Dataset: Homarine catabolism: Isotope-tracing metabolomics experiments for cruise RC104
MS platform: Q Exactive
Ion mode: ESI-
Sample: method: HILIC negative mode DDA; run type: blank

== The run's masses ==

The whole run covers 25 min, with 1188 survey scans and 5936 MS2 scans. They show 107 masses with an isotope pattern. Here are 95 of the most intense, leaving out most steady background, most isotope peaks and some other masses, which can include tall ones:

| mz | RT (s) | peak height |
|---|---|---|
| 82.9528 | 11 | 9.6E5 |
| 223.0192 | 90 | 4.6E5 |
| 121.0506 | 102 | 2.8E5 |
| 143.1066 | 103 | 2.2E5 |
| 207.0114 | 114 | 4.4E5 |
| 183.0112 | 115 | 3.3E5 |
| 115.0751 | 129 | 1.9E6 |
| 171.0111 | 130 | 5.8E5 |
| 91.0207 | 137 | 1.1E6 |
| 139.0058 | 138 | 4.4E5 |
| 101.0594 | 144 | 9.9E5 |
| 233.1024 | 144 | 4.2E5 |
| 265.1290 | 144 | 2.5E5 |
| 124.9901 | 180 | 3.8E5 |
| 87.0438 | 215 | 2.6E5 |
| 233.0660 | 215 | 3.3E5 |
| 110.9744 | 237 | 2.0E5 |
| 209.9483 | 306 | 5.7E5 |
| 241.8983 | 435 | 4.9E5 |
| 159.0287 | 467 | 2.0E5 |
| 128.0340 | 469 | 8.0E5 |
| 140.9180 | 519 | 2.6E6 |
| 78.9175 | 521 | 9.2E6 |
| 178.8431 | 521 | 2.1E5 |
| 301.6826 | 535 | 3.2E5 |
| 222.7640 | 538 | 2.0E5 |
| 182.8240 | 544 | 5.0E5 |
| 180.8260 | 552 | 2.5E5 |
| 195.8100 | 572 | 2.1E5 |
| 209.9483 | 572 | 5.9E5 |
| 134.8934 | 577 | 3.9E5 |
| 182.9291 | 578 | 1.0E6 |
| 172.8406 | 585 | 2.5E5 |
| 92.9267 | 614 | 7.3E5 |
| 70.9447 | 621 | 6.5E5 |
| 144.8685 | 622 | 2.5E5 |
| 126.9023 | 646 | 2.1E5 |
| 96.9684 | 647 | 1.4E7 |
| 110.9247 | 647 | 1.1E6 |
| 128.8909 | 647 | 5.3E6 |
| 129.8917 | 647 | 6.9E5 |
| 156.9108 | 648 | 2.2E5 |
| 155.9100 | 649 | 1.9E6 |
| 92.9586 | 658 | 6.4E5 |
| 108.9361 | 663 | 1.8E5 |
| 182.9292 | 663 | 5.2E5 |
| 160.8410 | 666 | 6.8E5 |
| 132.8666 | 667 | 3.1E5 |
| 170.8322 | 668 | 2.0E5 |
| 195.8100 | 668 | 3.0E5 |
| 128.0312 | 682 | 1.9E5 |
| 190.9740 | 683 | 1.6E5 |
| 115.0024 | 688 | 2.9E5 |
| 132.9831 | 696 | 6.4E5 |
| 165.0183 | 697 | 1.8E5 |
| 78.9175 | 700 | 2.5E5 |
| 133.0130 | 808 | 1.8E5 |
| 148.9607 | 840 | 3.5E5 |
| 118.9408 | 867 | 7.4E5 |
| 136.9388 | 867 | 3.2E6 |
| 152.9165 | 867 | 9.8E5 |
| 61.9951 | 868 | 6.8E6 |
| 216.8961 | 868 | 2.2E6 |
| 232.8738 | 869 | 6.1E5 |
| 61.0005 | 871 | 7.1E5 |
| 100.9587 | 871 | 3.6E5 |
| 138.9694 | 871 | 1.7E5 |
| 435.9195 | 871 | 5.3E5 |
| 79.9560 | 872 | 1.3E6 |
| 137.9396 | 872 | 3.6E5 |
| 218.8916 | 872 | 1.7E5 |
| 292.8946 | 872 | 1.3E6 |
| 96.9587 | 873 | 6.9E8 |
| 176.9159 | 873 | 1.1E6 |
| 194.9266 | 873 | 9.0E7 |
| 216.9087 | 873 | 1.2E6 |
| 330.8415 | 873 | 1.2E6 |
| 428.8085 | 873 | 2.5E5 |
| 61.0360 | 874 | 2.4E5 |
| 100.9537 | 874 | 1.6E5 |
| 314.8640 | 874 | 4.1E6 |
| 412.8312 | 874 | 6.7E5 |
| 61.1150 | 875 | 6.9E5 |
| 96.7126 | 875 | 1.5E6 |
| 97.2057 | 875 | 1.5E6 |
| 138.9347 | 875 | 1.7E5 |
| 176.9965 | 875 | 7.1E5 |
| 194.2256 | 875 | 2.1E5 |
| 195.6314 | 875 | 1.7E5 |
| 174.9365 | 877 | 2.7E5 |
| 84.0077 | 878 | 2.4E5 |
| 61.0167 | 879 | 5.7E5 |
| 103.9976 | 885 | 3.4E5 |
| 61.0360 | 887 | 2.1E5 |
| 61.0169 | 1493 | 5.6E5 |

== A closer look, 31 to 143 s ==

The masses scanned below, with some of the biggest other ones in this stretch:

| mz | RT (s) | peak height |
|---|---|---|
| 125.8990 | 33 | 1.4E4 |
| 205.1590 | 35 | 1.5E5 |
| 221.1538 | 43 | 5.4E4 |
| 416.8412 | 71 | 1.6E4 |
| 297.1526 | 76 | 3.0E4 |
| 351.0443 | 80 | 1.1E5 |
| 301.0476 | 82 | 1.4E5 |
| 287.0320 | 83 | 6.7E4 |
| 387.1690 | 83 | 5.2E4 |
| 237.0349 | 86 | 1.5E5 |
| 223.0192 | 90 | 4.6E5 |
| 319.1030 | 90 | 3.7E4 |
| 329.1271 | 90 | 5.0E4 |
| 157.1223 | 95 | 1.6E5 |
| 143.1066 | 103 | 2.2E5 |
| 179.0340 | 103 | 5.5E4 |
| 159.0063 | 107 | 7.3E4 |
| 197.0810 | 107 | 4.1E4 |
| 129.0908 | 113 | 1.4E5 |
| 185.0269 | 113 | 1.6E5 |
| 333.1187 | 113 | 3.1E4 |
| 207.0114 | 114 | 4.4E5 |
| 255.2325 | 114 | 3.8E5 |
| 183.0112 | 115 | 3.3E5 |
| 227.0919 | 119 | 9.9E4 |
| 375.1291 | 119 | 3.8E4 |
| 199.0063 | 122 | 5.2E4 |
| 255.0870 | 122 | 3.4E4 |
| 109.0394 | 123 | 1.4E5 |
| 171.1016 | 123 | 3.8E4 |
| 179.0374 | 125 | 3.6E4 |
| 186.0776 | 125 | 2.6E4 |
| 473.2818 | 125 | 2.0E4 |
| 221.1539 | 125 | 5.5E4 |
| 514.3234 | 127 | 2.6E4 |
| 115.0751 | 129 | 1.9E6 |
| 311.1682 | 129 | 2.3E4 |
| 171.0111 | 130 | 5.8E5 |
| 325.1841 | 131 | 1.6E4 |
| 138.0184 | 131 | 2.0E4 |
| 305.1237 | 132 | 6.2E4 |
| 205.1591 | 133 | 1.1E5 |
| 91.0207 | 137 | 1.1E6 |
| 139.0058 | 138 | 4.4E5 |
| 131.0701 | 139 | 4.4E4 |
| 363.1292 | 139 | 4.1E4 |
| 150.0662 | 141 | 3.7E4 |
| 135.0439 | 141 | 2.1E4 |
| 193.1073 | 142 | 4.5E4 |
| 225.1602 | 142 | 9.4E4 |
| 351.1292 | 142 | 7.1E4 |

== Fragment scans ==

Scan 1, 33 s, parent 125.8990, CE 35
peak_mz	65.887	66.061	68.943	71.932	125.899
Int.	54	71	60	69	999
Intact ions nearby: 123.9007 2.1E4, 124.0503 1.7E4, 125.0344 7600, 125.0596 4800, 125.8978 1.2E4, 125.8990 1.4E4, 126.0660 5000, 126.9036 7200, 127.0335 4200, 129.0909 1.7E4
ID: Likely inorganic or metal-containing ion. The spectrum may be mixed.

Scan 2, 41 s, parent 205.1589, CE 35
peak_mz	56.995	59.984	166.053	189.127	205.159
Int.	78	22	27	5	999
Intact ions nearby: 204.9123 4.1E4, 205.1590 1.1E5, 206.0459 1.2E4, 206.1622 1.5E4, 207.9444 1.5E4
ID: Tentative composition C14H21O-. May be an in-source fragment.

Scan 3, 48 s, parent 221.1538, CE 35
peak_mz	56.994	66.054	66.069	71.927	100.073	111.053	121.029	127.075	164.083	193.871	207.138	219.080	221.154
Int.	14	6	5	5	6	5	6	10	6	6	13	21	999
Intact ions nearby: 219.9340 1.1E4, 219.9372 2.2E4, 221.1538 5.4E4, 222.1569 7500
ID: The ion is C14H21O2-. This scan alone may not settle the call.

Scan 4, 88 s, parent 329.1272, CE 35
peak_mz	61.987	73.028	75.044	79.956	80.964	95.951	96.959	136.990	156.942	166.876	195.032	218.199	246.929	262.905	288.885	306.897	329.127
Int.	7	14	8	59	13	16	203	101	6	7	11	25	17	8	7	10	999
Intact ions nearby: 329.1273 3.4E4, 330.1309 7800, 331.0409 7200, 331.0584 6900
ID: C12H25O8S-; most likely C12H26O8S as [M-H]-. No structure assigned.

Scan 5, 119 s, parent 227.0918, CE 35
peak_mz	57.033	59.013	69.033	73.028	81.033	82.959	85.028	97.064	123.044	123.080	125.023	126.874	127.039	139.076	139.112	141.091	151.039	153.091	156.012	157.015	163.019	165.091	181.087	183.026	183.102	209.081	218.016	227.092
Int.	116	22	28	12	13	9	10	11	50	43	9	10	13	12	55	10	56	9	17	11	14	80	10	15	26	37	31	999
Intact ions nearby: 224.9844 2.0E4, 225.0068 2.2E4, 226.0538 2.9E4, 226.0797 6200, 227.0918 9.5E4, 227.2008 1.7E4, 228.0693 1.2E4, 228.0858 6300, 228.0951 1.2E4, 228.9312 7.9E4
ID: Tentative composition C11H15O5-.

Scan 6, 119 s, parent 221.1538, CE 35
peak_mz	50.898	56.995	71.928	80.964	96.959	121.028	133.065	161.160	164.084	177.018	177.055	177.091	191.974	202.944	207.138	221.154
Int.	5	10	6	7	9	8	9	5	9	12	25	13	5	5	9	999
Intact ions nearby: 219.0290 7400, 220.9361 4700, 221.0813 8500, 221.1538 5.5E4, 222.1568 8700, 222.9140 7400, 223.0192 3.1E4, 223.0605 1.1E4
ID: Tentative composition C14H21O2-. May be an in-source fragment.

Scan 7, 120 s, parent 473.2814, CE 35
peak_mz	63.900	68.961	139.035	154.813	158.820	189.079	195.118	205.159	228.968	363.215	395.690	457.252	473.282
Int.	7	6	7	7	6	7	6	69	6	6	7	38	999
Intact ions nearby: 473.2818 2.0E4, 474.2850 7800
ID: Tentative composition C28H42O4P-. This scan alone may not settle the call.

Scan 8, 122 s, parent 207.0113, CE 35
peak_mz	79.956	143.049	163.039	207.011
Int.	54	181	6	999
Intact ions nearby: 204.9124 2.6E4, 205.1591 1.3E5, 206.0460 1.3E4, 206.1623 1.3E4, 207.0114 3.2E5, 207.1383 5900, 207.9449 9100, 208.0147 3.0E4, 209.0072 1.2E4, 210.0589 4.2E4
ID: The ion is C10H7O3S-. This scan alone may not settle the call.

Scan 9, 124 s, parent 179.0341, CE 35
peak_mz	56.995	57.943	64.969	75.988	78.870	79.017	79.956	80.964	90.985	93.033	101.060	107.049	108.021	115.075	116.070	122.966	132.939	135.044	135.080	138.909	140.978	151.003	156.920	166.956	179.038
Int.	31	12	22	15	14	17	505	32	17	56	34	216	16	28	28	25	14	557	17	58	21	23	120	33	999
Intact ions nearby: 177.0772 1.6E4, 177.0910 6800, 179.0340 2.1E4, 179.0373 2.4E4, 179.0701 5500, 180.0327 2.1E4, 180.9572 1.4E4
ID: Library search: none. No confident formula. Mass differences fit CO2 to 135.044. The spectrum may be mixed.

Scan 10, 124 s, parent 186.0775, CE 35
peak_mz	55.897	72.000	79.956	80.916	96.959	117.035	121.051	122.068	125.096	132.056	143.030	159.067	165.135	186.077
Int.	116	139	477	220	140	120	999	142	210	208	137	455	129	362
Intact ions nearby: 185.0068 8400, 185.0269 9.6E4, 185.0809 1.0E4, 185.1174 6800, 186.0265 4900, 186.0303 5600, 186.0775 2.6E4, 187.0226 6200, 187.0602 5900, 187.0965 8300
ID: The ion is C9H8N5-. This scan alone may not settle the call.

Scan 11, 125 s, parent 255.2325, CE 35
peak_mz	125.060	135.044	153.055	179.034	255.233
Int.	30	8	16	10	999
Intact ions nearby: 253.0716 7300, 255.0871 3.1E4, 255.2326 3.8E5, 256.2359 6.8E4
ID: C16H31O2-; most likely C16H32O2 as [M-H]-. No structure assigned.

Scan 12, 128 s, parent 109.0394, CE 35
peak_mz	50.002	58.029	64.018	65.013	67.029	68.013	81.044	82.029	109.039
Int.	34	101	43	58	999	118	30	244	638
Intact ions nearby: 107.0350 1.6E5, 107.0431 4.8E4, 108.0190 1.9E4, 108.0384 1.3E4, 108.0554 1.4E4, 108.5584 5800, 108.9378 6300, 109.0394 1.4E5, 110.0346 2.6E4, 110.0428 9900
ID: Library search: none. No confident formula. Mass differences fit HCN to 82.029, C2H2O to 67.029.

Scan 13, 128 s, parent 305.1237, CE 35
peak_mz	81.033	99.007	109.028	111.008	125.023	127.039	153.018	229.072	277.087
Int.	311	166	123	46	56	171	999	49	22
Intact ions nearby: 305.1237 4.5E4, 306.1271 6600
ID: C13H21O8-; most likely C13H22O8 as [M-H]-. No structure assigned.

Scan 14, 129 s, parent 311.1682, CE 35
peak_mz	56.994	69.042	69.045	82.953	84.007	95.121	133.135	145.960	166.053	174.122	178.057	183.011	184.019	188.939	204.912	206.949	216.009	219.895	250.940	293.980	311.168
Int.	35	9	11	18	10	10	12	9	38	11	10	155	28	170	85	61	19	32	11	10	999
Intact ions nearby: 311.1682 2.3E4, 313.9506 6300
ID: C17H27O3S-; most likely C17H28O3S as [M-H]-. No structure assigned.

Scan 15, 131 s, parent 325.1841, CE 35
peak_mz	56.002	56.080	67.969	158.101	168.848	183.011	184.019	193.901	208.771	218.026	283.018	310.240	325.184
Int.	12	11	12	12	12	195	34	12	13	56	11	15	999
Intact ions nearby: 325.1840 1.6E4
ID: Tentative composition C18H29O3S-.

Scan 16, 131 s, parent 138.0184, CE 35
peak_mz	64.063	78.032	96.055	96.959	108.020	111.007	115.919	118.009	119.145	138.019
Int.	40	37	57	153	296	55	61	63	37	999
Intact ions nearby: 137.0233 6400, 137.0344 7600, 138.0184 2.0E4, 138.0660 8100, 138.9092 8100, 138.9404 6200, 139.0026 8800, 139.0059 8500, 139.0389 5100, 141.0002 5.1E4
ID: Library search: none. No confident formula. Mass differences fit HCN to 111.007. By mass alone: 108.020 C4H2N3O-.

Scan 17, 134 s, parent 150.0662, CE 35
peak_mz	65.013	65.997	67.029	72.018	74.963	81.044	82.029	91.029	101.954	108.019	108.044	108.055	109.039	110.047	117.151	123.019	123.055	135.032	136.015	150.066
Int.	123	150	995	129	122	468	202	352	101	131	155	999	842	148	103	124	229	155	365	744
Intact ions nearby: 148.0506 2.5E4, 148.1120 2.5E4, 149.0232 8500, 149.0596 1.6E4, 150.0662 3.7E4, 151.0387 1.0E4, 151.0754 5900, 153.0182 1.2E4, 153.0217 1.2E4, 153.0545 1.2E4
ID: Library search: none. No confident formula. Mass differences fit HCN to 123.055, C2H2O to 108.055, C3H6 to 108.019.

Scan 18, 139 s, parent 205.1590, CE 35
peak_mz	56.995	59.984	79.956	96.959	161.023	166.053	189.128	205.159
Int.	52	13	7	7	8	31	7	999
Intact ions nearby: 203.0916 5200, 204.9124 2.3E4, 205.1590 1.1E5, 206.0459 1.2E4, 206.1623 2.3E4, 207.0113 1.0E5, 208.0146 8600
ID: Tentative composition C14H21O-. May be an in-source fragment.

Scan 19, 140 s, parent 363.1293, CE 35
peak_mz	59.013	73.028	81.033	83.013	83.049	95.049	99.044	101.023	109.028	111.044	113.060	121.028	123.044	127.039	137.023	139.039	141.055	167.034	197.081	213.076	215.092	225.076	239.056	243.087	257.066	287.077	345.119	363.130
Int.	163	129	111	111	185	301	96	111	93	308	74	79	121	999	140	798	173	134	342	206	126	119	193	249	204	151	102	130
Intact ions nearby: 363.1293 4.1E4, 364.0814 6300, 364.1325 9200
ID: C15H23O10-; most likely C15H24O10 as [M-H]-. No structure assigned.

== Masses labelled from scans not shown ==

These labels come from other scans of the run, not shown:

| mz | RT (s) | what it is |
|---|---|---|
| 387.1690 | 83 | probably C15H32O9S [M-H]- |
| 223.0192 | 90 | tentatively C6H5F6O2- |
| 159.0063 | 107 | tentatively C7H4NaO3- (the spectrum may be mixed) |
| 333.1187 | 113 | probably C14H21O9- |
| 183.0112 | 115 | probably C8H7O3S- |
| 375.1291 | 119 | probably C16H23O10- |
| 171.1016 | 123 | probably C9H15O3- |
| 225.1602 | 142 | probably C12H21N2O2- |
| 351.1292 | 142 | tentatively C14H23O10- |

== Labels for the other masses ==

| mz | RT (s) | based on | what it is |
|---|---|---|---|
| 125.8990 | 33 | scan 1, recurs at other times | probably an inorganic or metal-containing ion (perhaps background, or a peak's tail) |
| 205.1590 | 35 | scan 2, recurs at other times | tentatively C14H21O- (perhaps background, or a peak's tail) |
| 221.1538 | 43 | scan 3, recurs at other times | probably C14H21O2- (perhaps background, or a peak's tail) |
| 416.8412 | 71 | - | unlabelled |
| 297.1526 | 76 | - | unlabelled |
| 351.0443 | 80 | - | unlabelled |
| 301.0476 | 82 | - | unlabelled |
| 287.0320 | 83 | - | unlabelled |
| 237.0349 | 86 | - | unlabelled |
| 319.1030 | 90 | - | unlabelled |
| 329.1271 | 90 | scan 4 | probably C12H26O8S [M-H]- |
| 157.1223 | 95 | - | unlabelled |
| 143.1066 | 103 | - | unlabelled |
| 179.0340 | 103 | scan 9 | unlabelled |
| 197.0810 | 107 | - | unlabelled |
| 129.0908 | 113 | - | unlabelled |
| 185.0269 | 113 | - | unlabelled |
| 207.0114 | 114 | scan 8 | probably C10H7O3S- |
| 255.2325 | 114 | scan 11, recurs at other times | probably C16H32O2 [M-H]- (perhaps background, or a peak's tail) |
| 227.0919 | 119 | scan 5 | tentatively C11H15O5- |
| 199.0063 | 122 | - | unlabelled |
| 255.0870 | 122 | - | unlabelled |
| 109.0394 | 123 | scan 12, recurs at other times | unlabelled (perhaps background, or a peak's tail) |
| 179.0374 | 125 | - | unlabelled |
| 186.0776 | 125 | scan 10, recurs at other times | probably C9H8N5- (perhaps background, or a peak's tail) |
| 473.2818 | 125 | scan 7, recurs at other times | tentatively C28H42O4P- (perhaps background, or a peak's tail) |
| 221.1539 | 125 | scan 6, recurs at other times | tentatively C14H21O2- (perhaps background, or a peak's tail) |
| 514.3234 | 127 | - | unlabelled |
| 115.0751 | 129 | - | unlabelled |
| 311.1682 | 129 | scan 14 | probably C17H28O3S [M-H]- |
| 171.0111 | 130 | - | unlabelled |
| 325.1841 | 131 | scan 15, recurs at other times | tentatively C18H29O3S- (perhaps background, or a peak's tail) |
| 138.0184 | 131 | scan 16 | unlabelled |
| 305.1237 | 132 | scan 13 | probably C13H22O8 [M-H]- |
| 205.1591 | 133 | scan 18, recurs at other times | tentatively C14H21O- (perhaps background, or a peak's tail) |
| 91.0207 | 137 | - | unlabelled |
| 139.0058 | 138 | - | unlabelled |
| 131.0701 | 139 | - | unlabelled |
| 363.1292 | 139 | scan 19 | probably C15H24O10 [M-H]- |
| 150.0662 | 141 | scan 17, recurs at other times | unlabelled (perhaps background, or a peak's tail) |
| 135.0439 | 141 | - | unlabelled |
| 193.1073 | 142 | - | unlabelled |